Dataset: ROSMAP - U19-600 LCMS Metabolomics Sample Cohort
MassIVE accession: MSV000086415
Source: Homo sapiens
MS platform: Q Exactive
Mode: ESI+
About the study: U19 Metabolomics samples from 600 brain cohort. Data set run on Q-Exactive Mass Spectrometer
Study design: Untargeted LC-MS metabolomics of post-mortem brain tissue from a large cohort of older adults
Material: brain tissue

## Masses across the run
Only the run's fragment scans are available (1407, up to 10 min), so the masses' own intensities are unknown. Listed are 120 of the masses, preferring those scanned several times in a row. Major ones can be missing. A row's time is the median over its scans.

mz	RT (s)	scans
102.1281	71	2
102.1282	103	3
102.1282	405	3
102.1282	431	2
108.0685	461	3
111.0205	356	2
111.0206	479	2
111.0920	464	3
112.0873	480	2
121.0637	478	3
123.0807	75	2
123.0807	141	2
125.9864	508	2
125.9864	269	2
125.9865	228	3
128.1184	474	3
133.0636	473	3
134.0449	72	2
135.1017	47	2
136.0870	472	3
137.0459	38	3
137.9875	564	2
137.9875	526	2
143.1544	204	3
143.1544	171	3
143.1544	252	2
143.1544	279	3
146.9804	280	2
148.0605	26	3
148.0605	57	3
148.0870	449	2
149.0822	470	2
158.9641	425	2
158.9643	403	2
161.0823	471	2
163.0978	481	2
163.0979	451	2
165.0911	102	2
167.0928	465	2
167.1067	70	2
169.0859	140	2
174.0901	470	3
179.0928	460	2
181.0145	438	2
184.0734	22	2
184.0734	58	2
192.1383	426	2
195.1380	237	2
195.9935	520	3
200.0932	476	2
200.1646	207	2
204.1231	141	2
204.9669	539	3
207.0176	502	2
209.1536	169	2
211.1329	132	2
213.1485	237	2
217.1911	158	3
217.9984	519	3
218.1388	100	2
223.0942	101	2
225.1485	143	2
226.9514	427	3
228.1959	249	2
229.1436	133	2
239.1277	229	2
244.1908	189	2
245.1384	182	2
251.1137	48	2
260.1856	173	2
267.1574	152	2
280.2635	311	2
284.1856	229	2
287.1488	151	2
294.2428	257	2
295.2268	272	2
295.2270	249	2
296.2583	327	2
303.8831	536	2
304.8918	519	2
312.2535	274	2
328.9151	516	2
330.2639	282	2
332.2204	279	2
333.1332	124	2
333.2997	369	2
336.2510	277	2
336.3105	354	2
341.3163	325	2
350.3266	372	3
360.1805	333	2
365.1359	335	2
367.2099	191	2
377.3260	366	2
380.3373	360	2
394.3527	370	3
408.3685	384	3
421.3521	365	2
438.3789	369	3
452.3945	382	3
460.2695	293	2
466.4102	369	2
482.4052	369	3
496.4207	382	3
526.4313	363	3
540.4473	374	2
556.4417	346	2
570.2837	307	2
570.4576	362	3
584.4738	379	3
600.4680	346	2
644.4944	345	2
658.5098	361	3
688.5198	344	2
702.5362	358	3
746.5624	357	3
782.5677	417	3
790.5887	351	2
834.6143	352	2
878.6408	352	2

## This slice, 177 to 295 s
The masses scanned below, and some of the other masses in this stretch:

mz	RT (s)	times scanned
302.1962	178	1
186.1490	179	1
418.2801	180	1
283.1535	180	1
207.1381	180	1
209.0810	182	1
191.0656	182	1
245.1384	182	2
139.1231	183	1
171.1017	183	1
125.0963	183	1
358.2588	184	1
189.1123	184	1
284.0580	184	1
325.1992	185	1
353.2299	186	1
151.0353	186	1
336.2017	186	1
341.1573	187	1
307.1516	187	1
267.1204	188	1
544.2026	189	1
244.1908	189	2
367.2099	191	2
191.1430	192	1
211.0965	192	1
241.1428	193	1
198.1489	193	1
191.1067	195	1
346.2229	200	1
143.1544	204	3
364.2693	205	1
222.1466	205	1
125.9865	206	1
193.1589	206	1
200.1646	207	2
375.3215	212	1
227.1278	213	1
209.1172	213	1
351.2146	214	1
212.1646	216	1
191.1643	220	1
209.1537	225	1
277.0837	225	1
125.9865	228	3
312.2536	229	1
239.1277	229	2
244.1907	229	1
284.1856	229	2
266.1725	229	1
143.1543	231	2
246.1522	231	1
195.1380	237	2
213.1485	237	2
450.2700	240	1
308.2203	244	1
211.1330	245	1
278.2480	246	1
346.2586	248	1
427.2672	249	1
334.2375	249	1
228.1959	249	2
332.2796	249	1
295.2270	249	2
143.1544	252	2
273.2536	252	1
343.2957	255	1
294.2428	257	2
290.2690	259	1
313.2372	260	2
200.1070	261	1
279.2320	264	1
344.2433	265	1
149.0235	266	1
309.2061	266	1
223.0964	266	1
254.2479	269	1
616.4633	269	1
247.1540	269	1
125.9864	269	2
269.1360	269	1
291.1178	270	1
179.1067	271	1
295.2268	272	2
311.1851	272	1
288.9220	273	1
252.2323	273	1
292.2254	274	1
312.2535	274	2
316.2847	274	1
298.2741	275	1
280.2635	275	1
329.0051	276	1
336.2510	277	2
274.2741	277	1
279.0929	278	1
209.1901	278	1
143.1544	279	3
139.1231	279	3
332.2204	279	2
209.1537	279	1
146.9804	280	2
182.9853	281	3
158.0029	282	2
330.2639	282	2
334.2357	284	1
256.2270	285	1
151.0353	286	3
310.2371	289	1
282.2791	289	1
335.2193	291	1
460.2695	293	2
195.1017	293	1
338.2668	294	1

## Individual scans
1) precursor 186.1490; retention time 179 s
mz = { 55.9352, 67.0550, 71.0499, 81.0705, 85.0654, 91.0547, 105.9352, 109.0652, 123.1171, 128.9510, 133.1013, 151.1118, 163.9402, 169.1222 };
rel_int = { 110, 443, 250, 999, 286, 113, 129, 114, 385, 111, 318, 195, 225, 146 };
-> Likely formula C10H16O2 ([M+NH4]+, ion C10H20NO2+).
Annotated peaks: 169.1222 C10H17O2+ (NH3 lost); 151.1118 C10H15O+ (H2O + NH3 lost); 133.1013 C10H13+ (2 H2O + NH3 lost); 123.1171 C9H15+ (CH5NO2 lost); 109.0652 C7H9O+; 91.0547 C7H7+; 85.0654 C5H9O+ (C5H11NO lost); 81.0705 C6H9+ (C4H11NO2 lost); 71.0499 C4H7O+ (C6H13NO lost); 67.0550 C5H7+ (C5H13NO2 lost)

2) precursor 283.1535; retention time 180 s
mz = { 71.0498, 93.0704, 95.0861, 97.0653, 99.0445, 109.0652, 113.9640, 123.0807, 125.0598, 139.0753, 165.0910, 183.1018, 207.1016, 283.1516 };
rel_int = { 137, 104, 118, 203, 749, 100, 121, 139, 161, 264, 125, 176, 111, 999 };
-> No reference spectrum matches. Ranked ion formulas (unconfirmed): C15H23O5+ 0.88. The first would be C15H22O5 as [M+H]+. If C15H23O5+: fragments: 207.1016 C12H15O3+, 183.1018 C10H15O3+, 165.0910 C10H13O2+, 139.0753 C8H11O2+, 125.0598 C7H9O2+, 123.0807 C8H11O+, 109.0652 C7H9O+, 99.0445 C5H7O2+, 97.0653 C6H9O+, 95.0861 C7H11+, 93.0704 C7H9+, 71.0498 C4H7O+.

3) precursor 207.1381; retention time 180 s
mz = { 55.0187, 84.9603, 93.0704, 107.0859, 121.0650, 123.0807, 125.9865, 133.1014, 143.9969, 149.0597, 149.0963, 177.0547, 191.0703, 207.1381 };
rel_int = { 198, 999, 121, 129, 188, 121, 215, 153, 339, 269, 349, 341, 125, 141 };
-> Ion formula C13H19O2+; adduct and structure open. Some main peaks are unassigned, so the spectrum may be mixed.

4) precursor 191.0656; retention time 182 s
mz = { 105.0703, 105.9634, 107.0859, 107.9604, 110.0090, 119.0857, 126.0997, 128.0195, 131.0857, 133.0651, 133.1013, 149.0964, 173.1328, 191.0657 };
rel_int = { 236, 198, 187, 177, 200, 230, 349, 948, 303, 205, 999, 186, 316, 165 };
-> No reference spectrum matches. Formula: undetermined. Fragments with one fitting formula: 131.0857 C10H11+, 105.0703 C8H9+.

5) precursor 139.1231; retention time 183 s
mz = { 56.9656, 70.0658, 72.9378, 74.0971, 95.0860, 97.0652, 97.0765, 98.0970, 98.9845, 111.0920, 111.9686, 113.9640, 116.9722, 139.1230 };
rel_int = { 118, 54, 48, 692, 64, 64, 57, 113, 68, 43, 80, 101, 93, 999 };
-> Tentative composition C8H15N2+. This spectrum alone may not be enough to confirm it.
Annotated peaks: 139.1230 C8H15N2+ precursor; 111.0920 C6H11N2+ (C2H4 lost); 98.0970 C6H12N+ (C2H3N lost); 97.0765 C5H9N2+ (C3H6 lost); 95.0860 C7H11+ (CH4N2 lost); 74.0971 C4H12N+ (C4H3N lost); 70.0658 C4H8N+ (C4H7N lost)

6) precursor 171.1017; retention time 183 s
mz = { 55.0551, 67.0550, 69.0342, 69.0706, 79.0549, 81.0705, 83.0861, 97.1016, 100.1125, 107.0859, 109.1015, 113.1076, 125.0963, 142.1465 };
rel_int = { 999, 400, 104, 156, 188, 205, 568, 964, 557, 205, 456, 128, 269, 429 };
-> Likely formula C9H14O3 ([M+H]+, ion C9H15O3+).
Annotated peaks: 125.0963 C8H13O+ (CH2O2 lost); 109.1015 C8H13+ (CH2O3 lost); 107.0859 C8H11+ (CH2O2 + H2O lost); 97.1016 C7H13+ (C2H2O3 lost); 83.0861 C6H11+ (C3H4O3 lost); 81.0705 C6H9+ (C3H6O3 lost); 79.0549 C6H7+ (C3H8O3 lost); 69.0706 C5H9+ (C4H6O3 lost); 69.0342 C4H5O+ (C5H10O2 lost); 67.0550 C5H7+ (C4H8O3 lost); 55.0551 C4H7+ (C5H8O3 lost)

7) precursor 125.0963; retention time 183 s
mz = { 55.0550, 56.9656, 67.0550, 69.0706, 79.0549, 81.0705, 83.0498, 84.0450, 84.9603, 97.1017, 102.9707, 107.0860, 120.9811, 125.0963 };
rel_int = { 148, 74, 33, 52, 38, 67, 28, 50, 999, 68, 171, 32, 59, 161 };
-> Likely formula C8H12O ([M+H]+, ion C8H13O+). Some main peaks are unassigned, so the spectrum may be mixed.

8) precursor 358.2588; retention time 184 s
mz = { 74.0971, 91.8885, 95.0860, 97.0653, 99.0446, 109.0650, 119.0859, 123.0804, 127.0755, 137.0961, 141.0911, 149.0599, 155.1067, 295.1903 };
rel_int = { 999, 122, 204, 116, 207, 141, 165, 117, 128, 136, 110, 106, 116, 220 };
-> Tentative composition C19H36NO5+.
Annotated peaks: 295.1903 C17H27O4+; 155.1067 C9H15O2+; 149.0599 C9H9O2+; 141.0911 C8H13O2+; 137.0961 C9H13O+; 127.0755 C7H11O2+; 123.0804 C8H11O+; 119.0859 C9H11+; 109.0650 C7H9O+; 99.0446 C5H7O2+; 97.0653 C6H9O+; 95.0860 C7H11+

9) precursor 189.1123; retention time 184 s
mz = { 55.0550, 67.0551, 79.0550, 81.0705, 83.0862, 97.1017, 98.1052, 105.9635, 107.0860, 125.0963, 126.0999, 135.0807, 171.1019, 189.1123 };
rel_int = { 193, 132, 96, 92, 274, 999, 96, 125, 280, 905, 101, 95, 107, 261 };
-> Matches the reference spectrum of Azelaic acid. Formula C9H16O4, ion [M+H]+, structure O=C(O)CCCCCCCC(=O)O.
Annotated peaks: 189.1123 C9H17O4+ precursor; 171.1019 C9H15O3+ (H2O lost); 135.0807 C9H11O+ (3 H2O lost); 125.0963 C8H13O+ (CH2O2 + H2O lost); 107.0860 C8H11+; 97.1017 C7H13+ (C2H4O4 lost); 83.0862 C6H11+ (C3H6O4 lost); 81.0705 C6H9+ (C3H8O4 lost); 79.0550 C6H7+; 67.0551 C5H7+ (C4H10O4 lost); 55.0550 C4H7+ (C5H10O4 lost)

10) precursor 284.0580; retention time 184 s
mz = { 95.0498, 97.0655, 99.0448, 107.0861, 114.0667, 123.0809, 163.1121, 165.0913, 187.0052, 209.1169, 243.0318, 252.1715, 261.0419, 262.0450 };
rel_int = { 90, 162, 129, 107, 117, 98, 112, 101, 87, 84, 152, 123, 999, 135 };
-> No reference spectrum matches. Formula: undetermined. Fragments with one fitting formula: 123.0809 C8H11O+, 107.0861 C8H11+, 99.0448 C5H7O2+, 97.0655 C6H9O+, 95.0498 C6H7O+.

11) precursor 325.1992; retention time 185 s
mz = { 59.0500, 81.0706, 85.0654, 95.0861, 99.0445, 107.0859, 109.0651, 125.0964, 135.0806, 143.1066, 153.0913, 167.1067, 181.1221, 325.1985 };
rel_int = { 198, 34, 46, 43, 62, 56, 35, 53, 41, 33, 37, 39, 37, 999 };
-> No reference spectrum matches. Formula: undetermined. Fragments with one fitting formula: 143.1066 C8H15O2+, 135.0806 C9H11O+, 125.0964 C8H13O+, 109.0651 C7H9O+, 107.0859 C8H11+, 99.0445 C5H7O2+, 95.0861 C7H11+, 85.0654 C5H9O+.

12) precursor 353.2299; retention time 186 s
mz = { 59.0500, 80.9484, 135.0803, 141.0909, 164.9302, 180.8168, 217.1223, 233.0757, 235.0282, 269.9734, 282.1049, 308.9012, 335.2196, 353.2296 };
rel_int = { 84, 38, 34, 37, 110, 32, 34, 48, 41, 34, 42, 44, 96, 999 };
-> Tentative composition C18H34NaO5+. This scan alone may not settle the call.

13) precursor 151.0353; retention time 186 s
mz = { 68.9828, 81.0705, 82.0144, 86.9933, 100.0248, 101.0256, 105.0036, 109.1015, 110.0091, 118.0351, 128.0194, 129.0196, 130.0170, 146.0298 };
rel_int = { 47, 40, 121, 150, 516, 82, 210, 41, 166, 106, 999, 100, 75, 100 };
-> Likely magnesium adduct ion: MgC5H7N2O2+.

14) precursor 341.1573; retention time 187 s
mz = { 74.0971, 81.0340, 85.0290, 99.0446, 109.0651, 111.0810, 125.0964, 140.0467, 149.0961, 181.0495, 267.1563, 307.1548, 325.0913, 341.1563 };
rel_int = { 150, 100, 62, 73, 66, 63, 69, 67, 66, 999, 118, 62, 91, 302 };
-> Tentatively the lipid MG 12:2;O3 (C15H26O7, [M+Na]+). Another ion of the same compound would help confirm this.
Annotated peaks: 341.1563 C15H26NaO7+ precursor; 181.0495 C9H9O4+; 149.0961 C10H13O+; 125.0964 C8H13O+; 111.0810 C7H11O+; 109.0651 C7H9O+; 99.0446 C5H7O2+; 85.0290 C4H5O2+; 81.0340 C5H5O+

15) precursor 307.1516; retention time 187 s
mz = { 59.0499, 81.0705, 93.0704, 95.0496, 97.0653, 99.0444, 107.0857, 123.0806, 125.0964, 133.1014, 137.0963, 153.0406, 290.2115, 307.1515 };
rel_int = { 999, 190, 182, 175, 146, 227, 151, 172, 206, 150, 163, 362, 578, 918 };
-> Tentative composition C15H24NaO5+. This scan alone may not settle the call.
Chance of each structure for C15H24O5 [M+Na]+: 0.14 Dihydroartemisinin, CC1CCC2C(C)C(O)OC3OC4(C)CCC1C32OO4; 0.04 Merulin B, (rel)-, CC1(C)CCC(=O)C2(C)OOC3CC12CCC3(O)CO; 0.82 not listed
Annotated peaks: 307.1515 C15H24NaO5+ precursor; 137.0963 C9H13O+ (C6H11NaO4 lost); 133.1014 C10H13+ (C5H11NaO5 lost); 125.0964 C8H13O+ (C7H11NaO4 lost); 123.0806 C8H11O+ (C7H13NaO4 lost); 107.0857 C8H11+; 99.0444 C5H7O2+; 97.0653 C6H9O+; 95.0496 C6H7O+; 93.0704 C7H9+; 81.0705 C6H9+; 59.0499 C3H7O+

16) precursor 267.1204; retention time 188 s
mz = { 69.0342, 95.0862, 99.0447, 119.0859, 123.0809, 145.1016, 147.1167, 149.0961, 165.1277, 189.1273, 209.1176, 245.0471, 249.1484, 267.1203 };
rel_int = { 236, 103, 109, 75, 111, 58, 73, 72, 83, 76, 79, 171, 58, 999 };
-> Likely formula C12H20O5 ([M+Na]+, ion C12H20NaO5+).
Annotated peaks: 267.1203 C12H20NaO5+ precursor; 209.1176 C12H17O3+; 165.1277 C11H17O+ (CH3NaO4 lost); 149.0961 C10H13O+; 147.1167 C11H15+; 145.1016 C11H13+; 123.0809 C8H11O+ (C4H9NaO4 lost); 119.0859 C9H11+; 99.0447 C5H7O2+ (C7H13NaO3 lost); 95.0862 C7H11+ (C5H9NaO5 lost); 69.0342 C4H5O+ (C8H15NaO4 lost)

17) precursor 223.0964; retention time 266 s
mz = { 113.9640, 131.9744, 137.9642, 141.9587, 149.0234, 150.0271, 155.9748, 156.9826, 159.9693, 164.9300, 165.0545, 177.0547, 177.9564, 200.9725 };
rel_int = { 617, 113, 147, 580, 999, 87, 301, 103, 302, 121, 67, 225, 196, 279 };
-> Diethyl phthalate, CCOC(=O)c1ccccc1C(=O)OCC; C12H14O4, [M+H]+. No standard was run. Some main peaks are unassigned, so the spectrum may be mixed.

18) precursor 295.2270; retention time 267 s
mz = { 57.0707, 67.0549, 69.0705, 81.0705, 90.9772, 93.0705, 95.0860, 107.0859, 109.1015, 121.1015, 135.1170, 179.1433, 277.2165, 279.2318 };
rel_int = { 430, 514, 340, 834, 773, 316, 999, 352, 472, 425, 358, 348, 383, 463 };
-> Likely formula C18H30O3 ([M+H]+, ion C18H31O3+).
Annotated peaks: 277.2165 C18H29O2+ (H2O lost); 179.1433 C12H19O+ (C6H12O2 lost); 135.1170 C10H15+ (C8H16O3 lost); 121.1015 C9H13+ (C9H18O3 lost); 109.1015 C8H13+ (C10H18O3 lost); 107.0859 C8H11+ (C10H20O3 lost); 95.0860 C7H11+; 93.0705 C7H9+; 81.0705 C6H9+; 69.0705 C5H9+; 67.0549 C5H7+; 57.0707 C4H9+

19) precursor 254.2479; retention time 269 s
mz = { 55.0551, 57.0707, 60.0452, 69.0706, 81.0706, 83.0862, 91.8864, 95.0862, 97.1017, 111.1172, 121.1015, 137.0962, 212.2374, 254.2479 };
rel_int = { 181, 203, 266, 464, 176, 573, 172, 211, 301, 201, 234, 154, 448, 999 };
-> Likely formula C16H31NO ([M+H]+, ion C16H32NO+).
Annotated peaks: 254.2479 C16H32NO+ precursor; 212.2374 C14H30N+ (C2H2O lost); 137.0962 C9H13O+; 121.1015 C9H13+; 111.1172 C8H15+ (C8H17NO lost); 97.1017 C7H13+ (C9H19NO lost); 95.0862 C7H11+ (C9H21NO lost); 83.0862 C6H11+ (C10H21NO lost); 81.0706 C6H9+ (C10H23NO lost); 69.0706 C5H9+ (C11H23NO lost); 60.0452 C2H6NO+ (C14H26 lost); 57.0707 C4H9+ (C12H23NO lost); 55.0551 C4H7+ (C12H25NO lost)

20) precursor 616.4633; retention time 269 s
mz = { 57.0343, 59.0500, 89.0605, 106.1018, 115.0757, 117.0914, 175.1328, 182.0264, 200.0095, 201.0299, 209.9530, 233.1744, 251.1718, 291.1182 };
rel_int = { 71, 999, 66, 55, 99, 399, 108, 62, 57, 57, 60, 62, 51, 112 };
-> [M+NH4]+ of C30H62O11, probably PPG (10), CC(O)COC(C)COC(C)COC(C)COC(C)COC(C)COC(C)COC(C)COC(C)COC(C)CO.
Chance of each structure for C30H62O11 [M+NH4]+: 0.79 PPG (10), CC(O)COC(C)COC(C)COC(C)COC(C)COC(C)COC(C)COC(C)COC(C)COC(C)CO; 0.06 CC(O)COC(C)COC(C)COC(C)COC(C)COCC(C)OCC(C)OCC(C)OCC(C)OCC(C)O; 0.15 not listed
Annotated peaks: 233.1744 C12H25O4+; 175.1328 C9H19O3+; 117.0914 C6H13O2+; 115.0757 C6H11O2+; 89.0605 C4H9O2+ (*COC(C)CO); 59.0500 C3H7O+; 57.0343 C3H5O+

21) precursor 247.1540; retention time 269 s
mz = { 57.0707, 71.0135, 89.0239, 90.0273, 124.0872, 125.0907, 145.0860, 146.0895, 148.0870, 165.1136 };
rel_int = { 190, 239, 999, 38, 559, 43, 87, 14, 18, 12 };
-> Tentatively dibutyl (s)-malate, CCCCOC(=O)CC(O)C(=O)OCCCC (C12H22O5, [M+H]+).
Chance of each structure for C12H22O5 [M+H]+: 0.67 dibutyl (s)-malate, CCCCOC(=O)CC(O)C(=O)OCCCC; 0.33 not listed
Annotated peaks: 145.0860 C7H13O3+ (C5H10O2 lost); 89.0239 C3H5O3+ (C9H18O2 lost); 71.0135 C3H3O2+ (C9H20O3 lost); 57.0707 C4H9+ (C8H14O5 lost)

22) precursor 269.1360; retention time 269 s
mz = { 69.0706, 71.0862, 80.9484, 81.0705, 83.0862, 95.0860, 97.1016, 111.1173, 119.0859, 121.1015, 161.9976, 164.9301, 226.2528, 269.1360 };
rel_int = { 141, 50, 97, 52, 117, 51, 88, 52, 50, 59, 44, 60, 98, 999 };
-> Elutes with scan 21, and the two masses fit one molecule, C12H22O5, as [M+H]+ there and [M+Na]+ here. That would make the ion C12H22NaO5+.
Annotated peaks: 269.1360 C12H22NaO5+ precursor; 121.1015 C9H13+; 119.0859 C9H11+; 111.1173 C8H15+ (C4H7NaO5 lost); 97.1016 C7H13+ (C5H9NaO5 lost); 95.0860 C7H11+ (C5H11NaO5 lost); 83.0862 C6H11+ (C6H11NaO5 lost); 81.0705 C6H9+ (C6H13NaO5 lost); 71.0862 C5H11+ (C7H11NaO5 lost); 69.0706 C5H9+

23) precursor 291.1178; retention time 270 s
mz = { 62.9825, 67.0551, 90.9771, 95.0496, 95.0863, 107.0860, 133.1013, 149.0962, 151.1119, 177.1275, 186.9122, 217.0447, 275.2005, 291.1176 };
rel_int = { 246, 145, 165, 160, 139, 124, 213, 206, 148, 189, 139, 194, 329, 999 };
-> Appears at about the same time as scan 21, and the two masses fit one molecule, C12H22O5, as [M+H]+ there and [M+2Na-H]+ here. Without that clue: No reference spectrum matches. Formula: undetermined. Fragments with one fitting formula: 151.1119 C10H15O+, 149.0962 C10H13O+, 133.1013 C10H13+, 107.0860 C8H11+, 95.0496 C6H7O+.

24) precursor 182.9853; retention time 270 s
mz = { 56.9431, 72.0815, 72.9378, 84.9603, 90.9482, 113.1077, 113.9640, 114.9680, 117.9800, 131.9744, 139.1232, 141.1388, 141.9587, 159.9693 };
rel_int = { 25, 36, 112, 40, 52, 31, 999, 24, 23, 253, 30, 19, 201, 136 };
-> Reads as inorganic or metal-containing ion.

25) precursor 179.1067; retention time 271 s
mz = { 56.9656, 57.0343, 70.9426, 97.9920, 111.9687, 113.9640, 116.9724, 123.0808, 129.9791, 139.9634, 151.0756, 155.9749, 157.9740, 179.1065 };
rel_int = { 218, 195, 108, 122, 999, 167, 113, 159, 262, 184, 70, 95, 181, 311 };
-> Ion formula C11H15O2+; adduct and structure open. This scan alone may not settle the call. Some main peaks are unassigned, so the spectrum may be mixed.

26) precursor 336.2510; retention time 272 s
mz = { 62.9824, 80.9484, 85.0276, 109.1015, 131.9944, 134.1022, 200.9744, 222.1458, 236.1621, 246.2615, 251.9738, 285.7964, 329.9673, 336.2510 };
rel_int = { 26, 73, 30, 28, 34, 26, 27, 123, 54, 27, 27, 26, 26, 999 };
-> Tentative composition C18H35NNaO3+. This scan alone may not settle the call.

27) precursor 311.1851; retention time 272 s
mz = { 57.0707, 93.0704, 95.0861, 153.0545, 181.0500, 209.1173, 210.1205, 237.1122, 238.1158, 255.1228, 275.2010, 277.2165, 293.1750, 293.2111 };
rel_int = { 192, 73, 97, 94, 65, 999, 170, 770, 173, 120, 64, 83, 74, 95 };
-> Likely formula C17H26O5 ([M+H]+, ion C17H27O5+).
Annotated peaks: 293.1750 C17H25O4+ (H2O lost); 255.1228 C13H19O5+ (C4H8 lost); 237.1122 C13H17O4+ (C4H10O lost); 209.1173 C12H17O3+ (C5H10O2 lost); 181.0500 C9H9O4+ (C8H18O lost); 153.0545 C8H9O3+ (C9H18O2 lost); 95.0861 C7H11+; 93.0704 C7H9+; 57.0707 C4H9+

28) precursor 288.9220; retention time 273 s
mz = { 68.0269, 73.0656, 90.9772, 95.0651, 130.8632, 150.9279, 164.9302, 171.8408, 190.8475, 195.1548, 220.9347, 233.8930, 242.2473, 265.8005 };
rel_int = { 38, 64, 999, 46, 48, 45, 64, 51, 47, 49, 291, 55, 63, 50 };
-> Reads as inorganic or metal-containing ion.

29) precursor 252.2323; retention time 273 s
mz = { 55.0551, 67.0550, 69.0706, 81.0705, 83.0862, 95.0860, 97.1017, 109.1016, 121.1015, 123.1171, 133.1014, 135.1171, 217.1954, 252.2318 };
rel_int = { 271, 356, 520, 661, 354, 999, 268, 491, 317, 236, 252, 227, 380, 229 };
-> Tentatively the lipid FA 16:2 amide (C16H29NO, [M+H]+).
Annotated peaks: 252.2318 C16H30NO+ precursor; 217.1954 C16H25+ (H2O + NH3 lost); 135.1171 C10H15+ (C6H15NO lost); 133.1014 C10H13+; 123.1171 C9H15+ (C7H15NO lost); 121.1015 C9H13+ (C7H17NO lost); 109.1016 C8H13+ (C8H17NO lost); 97.1017 C7H13+ (C9H17NO lost); 95.0860 C7H11+ (C9H19NO lost); 83.0862 C6H11+ (C10H19NO lost); 81.0705 C6H9+ (C10H21NO lost); 69.0706 C5H9+ (C11H21NO lost); 67.0550 C5H7+ (C11H23NO lost); 55.0551 C4H7+ (C12H23NO lost)

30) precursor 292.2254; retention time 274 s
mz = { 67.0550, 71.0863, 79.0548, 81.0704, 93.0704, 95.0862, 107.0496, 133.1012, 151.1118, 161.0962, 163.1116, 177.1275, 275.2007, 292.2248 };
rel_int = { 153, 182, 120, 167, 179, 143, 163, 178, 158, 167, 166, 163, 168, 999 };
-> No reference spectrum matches. Formula: undetermined. Fragments with one fitting formula: 161.0962 C11H13O+, 151.1118 C10H15O+, 133.1012 C10H13+, 95.0862 C7H11+, 81.0704 C6H9+, 79.0548 C6H7+.

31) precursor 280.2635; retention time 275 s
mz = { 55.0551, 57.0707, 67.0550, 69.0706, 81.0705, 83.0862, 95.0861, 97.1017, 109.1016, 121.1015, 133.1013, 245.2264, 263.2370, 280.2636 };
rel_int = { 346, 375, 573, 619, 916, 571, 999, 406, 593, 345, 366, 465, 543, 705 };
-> Tentatively the lipid FA 18:2 amide (C18H33NO, [M+H]+).
Annotated peaks: 280.2636 C18H34NO+ precursor; 263.2370 C18H31O+ (NH3 lost); 245.2264 C18H29+ (H2O + NH3 lost); 133.1013 C10H13+; 121.1015 C9H13+ (C9H21NO lost); 109.1016 C8H13+ (C10H21NO lost); 97.1017 C7H13+ (C11H21NO lost); 95.0861 C7H11+ (C11H23NO lost); 83.0862 C6H11+ (C12H23NO lost); 81.0705 C6H9+ (C12H25NO lost); 69.0706 C5H9+; 67.0550 C5H7+; 57.0707 C4H9+; 55.0551 C4H7+

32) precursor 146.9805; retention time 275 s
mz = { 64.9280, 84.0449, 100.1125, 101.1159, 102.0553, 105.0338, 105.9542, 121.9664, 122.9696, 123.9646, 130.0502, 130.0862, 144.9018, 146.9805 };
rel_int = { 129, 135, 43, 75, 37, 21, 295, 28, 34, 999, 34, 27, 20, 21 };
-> Reads as inorganic or metal-containing ion.

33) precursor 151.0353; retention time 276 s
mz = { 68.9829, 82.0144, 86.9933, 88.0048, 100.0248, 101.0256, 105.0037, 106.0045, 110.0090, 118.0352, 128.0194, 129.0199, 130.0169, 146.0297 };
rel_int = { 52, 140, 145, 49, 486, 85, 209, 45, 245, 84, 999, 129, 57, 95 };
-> Likely magnesium adduct ion: MgC5H7N2O2+.

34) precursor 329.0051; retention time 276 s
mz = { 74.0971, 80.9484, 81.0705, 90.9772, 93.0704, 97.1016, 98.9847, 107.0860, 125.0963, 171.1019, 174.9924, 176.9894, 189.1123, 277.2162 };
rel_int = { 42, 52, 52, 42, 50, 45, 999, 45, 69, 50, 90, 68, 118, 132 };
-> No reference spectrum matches. Formula: undetermined. Fragments with one fitting formula: 125.0963 C8H13O+, 93.0704 C7H9+, 81.0705 C6H9+.

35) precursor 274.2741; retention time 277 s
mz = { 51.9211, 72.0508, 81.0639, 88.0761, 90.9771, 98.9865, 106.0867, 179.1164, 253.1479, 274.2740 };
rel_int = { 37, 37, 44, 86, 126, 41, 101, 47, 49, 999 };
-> Ion formula C16H36NO2+; adduct and structure open.

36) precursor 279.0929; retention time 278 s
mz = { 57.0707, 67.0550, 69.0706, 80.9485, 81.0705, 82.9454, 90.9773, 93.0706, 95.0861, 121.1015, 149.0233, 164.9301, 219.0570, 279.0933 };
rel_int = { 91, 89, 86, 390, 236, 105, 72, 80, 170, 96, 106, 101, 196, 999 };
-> Tentative composition C18H16OP+.

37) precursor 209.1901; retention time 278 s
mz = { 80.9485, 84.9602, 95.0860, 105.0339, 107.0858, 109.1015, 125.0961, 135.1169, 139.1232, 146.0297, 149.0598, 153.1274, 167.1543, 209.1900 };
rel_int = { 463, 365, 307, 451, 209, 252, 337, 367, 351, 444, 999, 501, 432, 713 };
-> Ion formula C14H25O+; adduct and structure open.

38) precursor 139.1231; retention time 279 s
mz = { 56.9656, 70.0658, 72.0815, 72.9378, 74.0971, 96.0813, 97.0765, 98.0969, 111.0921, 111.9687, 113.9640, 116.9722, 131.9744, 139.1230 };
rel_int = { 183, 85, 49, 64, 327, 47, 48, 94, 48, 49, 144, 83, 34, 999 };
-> Tentative composition C8H15N2+. This spectrum alone may not be enough to confirm it.
Annotated peaks: 139.1230 C8H15N2+ precursor; 111.0921 C6H11N2+ (C2H4 lost); 98.0969 C6H12N+ (C2H3N lost); 97.0765 C5H9N2+ (C3H6 lost); 96.0813 C6H10N+ (C2H5N lost); 74.0971 C4H12N+ (C4H3N lost); 72.0815 C4H10N+ (C4H5N lost); 70.0658 C4H8N+ (C4H7N lost)

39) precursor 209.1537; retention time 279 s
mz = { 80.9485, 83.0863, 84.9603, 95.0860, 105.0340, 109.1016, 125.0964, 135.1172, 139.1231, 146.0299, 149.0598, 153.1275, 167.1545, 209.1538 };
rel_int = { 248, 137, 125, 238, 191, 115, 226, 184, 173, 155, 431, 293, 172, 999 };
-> Tentative composition C13H21O2+.
Annotated peaks: 209.1538 C13H21O2+ precursor; 153.1275 C10H17O+ (C3H4O lost); 135.1172 C10H15+ (C3H6O2 lost); 125.0964 C8H13O+ (C5H8O lost); 109.1016 C8H13+ (C5H8O2 lost); 105.0340 C7H5O+; 95.0860 C7H11+ (C6H10O2 lost); 83.0863 C6H11+ (C7H10O2 lost)

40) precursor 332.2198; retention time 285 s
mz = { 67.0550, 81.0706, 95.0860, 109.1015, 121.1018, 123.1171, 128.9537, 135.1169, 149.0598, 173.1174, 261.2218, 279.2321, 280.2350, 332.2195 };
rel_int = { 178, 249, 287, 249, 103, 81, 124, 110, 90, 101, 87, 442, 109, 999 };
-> Tentative composition C18H31NNaO3+. This scan alone may not settle the call.
Annotated peaks: 332.2195 C18H31NNaO3+ precursor; 279.2321 C18H31O2+ (NNaO lost); 261.2218 C18H29O+ (H2NNaO2 lost); 173.1174 C9H17O3+ (C9H14NNa lost); 149.0598 C9H9O2+; 135.1169 C10H15+ (C8H16NNaO3 lost); 123.1171 C9H15+; 121.1018 C9H13+; 109.1015 C8H13+; 95.0860 C7H11+; 81.0706 C6H9+; 67.0550 C5H7+

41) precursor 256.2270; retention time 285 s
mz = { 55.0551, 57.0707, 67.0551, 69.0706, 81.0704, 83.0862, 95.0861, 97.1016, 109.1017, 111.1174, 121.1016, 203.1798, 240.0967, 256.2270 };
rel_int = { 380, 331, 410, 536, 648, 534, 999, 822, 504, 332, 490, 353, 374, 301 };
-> Likely formula C15H26O2 ([M+NH4]+, ion C15H30NO2+).
Annotated peaks: 256.2270 C15H30NO2+ precursor; 203.1798 C15H23+ (2 H2O + NH3 lost); 121.1016 C9H13+; 111.1174 C8H15+ (C7H15NO2 lost); 109.1017 C8H13+ (C7H17NO2 lost); 97.1016 C7H13+ (C8H17NO2 lost); 95.0861 C7H11+ (C8H19NO2 lost); 83.0862 C6H11+ (C9H19NO2 lost); 81.0704 C6H9+ (C9H21NO2 lost); 69.0706 C5H9+ (C10H21NO2 lost); 67.0551 C5H7+ (C10H23NO2 lost); 57.0707 C4H9+ (C11H21NO2 lost); 55.0551 C4H7+

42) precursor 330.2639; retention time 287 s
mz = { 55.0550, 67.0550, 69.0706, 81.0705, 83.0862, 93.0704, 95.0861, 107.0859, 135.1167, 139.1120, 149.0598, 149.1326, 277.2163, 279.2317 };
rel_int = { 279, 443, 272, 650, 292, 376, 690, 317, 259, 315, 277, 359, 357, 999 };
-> Likely formula C18H32O4 ([M+NH4]+, ion C18H36NO4+).
Annotated peaks: 277.2163 C18H29O2+ (2 H2O + NH3 lost); 149.1326 C11H17+; 149.0598 C9H9O2+; 139.1120 C9H15O+ (C9H21NO3 lost); 135.1167 C10H15+; 107.0859 C8H11+; 95.0861 C7H11+; 93.0704 C7H9+; 83.0862 C6H11+; 81.0705 C6H9+; 69.0706 C5H9+; 67.0550 C5H7+; 55.0550 C4H7+

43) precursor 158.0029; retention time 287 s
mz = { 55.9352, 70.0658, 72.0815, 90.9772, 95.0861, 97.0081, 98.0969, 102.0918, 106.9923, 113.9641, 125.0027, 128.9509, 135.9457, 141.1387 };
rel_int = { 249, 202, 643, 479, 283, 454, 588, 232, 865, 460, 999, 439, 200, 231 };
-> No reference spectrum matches. Formula: undetermined.

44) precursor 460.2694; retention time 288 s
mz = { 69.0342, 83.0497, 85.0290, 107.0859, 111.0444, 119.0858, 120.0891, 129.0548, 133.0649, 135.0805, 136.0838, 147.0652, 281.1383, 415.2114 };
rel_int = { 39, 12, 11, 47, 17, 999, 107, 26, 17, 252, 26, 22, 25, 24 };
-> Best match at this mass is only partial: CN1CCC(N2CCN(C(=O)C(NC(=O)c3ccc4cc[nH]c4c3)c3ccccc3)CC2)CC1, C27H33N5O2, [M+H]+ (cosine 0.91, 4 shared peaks). Ranked ion formulas (unconfirmed): C26H38NO6+ 0.80. If C26H38NO6+: assigned product ions: 135.0805 C9H11O+, 119.0858 C9H11+, 107.0859 C8H11+.

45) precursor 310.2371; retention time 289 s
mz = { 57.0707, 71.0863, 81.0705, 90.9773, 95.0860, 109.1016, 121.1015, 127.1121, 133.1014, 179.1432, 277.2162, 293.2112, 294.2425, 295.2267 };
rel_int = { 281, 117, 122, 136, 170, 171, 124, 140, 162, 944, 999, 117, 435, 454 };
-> Tentative composition C18H32NO3+.
Annotated peaks: 293.2112 C18H29O3+ (NH3 lost); 179.1432 C12H19O+ (C6H13NO2 lost); 133.1014 C10H13+ (C8H19NO3 lost); 127.1121 C8H15O+ (C10H17NO2 lost); 121.1015 C9H13+ (C9H19NO3 lost); 109.1016 C8H13+; 95.0860 C7H11+; 81.0705 C6H9+; 71.0863 C5H11+; 57.0707 C4H9+

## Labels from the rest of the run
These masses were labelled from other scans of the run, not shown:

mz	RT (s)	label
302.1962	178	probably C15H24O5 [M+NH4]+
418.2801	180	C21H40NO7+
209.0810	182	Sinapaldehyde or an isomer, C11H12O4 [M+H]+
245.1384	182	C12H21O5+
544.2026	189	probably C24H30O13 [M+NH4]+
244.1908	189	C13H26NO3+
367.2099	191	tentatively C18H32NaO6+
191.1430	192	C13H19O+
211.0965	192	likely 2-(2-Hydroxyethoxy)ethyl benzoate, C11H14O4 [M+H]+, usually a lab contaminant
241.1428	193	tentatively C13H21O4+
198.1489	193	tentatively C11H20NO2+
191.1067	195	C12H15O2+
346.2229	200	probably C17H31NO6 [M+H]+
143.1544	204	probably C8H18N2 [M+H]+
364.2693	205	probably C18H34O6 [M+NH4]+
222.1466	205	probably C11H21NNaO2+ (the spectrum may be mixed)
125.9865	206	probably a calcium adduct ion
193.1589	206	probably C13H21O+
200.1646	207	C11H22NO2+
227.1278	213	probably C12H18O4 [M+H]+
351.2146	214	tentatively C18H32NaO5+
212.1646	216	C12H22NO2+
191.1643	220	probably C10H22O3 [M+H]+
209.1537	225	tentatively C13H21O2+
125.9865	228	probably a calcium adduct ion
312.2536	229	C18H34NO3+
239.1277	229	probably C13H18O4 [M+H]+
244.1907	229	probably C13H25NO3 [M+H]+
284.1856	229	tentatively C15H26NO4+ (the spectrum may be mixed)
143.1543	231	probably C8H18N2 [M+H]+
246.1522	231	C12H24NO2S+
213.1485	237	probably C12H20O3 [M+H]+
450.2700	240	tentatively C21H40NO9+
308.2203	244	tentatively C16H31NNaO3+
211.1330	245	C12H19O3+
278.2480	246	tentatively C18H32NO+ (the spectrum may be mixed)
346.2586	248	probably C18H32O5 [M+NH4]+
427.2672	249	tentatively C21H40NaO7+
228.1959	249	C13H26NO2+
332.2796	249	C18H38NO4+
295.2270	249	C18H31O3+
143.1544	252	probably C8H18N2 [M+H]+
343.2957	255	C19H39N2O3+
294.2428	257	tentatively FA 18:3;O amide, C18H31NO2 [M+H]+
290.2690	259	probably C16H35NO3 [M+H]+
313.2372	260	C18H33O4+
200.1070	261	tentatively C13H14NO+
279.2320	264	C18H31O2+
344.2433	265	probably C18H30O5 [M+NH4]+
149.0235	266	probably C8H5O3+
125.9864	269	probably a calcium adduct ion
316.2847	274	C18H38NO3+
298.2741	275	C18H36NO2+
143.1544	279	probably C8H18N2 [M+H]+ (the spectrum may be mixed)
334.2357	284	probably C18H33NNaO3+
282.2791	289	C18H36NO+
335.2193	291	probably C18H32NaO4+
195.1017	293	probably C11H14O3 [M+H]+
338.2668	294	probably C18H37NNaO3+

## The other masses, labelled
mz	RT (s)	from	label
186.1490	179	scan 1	probably C10H16O2 [M+NH4]+
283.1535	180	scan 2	unknown
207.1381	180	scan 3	probably C13H19O2+ (the spectrum may be mixed)
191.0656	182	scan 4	unknown
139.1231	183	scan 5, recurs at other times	tentatively C8H15N2+ (perhaps background, or a peak's tail)
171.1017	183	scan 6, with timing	probably [M+H-H2O]+ of the molecule that gives 189.1123 (putatively Azelaic acid)
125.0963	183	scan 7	probably C8H12O [M+H]+ (the spectrum may be mixed)
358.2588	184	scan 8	tentatively C19H36NO5+
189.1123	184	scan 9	putatively Azelaic acid, C9H16O4 [M+H]+
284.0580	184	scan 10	unknown
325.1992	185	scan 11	unknown
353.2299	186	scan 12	tentatively C18H34NaO5+
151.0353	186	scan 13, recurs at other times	probably a magnesium adduct ion (perhaps background, or a peak's tail)
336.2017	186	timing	probably [M+NH4]+ of the molecule that gives 341.1573 (tentatively MG 12:2;O3)
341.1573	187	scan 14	tentatively MG 12:2;O3, C15H26O7 [M+Na]+
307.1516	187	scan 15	tentatively C15H24NaO5+
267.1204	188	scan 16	probably C12H20O5 [M+Na]+
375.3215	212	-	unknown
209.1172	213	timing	probably [M+H-H2O]+ of the molecule that gives 227.1278 (C12H18O4)
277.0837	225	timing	probably [M+K]+ of the molecule that gives 239.1277 (C13H18O4)
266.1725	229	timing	probably [M+Na]+ of the molecule that gives 244.1907 (C13H25NO3)
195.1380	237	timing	probably [M+H-H2O]+ of the molecule that gives 213.1485 (C12H20O3)
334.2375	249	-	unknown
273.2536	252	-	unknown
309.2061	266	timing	probably [M+H-H2O]+ of the molecule that gives 344.2433 (C18H30O5)
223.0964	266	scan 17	likely Diethyl phthalate, C12H14O4 [M+H]+ (the spectrum may be mixed), usually a lab contaminant
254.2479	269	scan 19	probably C16H31NO [M+H]+
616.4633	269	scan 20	likely PPG (10), C30H62O11 [M+NH4]+, usually a lab contaminant
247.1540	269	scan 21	tentatively dibutyl (s)-malate, C12H22O5 [M+H]+, usually a lab contaminant
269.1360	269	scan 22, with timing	probably [M+Na]+ of the molecule that gives 247.1540 (tentatively dibutyl (s)-malate), usually a lab contaminant
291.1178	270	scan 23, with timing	probably [M+2Na-H]+ of the molecule that gives 247.1540 (tentatively dibutyl (s)-malate), usually a lab contaminant
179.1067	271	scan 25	probably C11H15O2+ (the spectrum may be mixed)
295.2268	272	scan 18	probably C18H30O3 [M+H]+
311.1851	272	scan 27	probably C17H26O5 [M+H]+
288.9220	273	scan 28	probably an inorganic or metal-containing ion
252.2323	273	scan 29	tentatively FA 16:2 amide, C16H29NO [M+H]+
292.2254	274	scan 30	unknown
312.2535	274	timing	probably [M+NH4]+ of the molecule that gives 295.2268 (C18H30O3)
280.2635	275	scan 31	tentatively FA 18:2 amide, C18H33NO [M+H]+
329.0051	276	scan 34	unknown
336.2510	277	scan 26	tentatively C18H35NNaO3+
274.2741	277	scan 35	probably C16H36NO2+
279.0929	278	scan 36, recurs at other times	tentatively C18H16OP+ (perhaps background, or a peak's tail)
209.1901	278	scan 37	probably C14H25O+
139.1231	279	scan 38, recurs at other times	tentatively C8H15N2+ (perhaps background, or a peak's tail)
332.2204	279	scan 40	tentatively C18H31NNaO3+
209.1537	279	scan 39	tentatively C13H21O2+
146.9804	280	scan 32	probably an inorganic or metal-containing ion
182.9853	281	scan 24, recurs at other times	probably an inorganic or metal-containing ion (perhaps background, or a peak's tail)
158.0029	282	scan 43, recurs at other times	unknown (perhaps background, or a peak's tail)
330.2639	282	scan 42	probably C18H32O4 [M+NH4]+
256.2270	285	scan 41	probably C15H26O2 [M+NH4]+
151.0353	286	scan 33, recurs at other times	probably a magnesium adduct ion (perhaps background, or a peak's tail)
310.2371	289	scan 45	tentatively C18H32NO3+
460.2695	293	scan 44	unknown

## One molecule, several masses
- At 184 s, 2 masses probably come from one molecule, putatively Azelaic acid (C9H16O4): 189.1123 [M+H]+ and 171.1017 [M+H-H2O]+.
- At 187 s, 2 masses probably come from one molecule, tentatively MG 12:2;O3 (C15H26O7): 341.1573 [M+Na]+ and 336.2017 [M+NH4]+.
- At 213 s, 2 masses probably come from one molecule, C12H18O4: 227.1278 [M+H]+ and 209.1172 [M+H-H2O]+.
- At 229 s, 2 masses probably come from one molecule, C13H18O4: 239.1277 [M+H]+ and 277.0837 [M+K]+.
- At 229 s, 2 masses probably come from one molecule, C13H25NO3: 244.1907 [M+H]+ and 266.1725 [M+Na]+.
- At 237 s, 2 masses probably come from one molecule, C12H20O3: 213.1485 [M+H]+ and 195.1380 [M+H-H2O]+.
- At 265 s, 2 masses probably come from one molecule, C18H30O5: 344.2433 [M+NH4]+ and 309.2061 [M+H-H2O]+.
- At 269 s, 3 masses probably come from one molecule, tentatively dibutyl (s)-malate (C12H22O5), usually a lab contaminant: 247.1540 [M+H]+, 269.1360 [M+Na]+ and 291.1178 [M+2Na-H]+.
- At 272 s, 2 masses probably come from one molecule, C18H30O3: 295.2268 [M+H]+ and 312.2535 [M+NH4]+.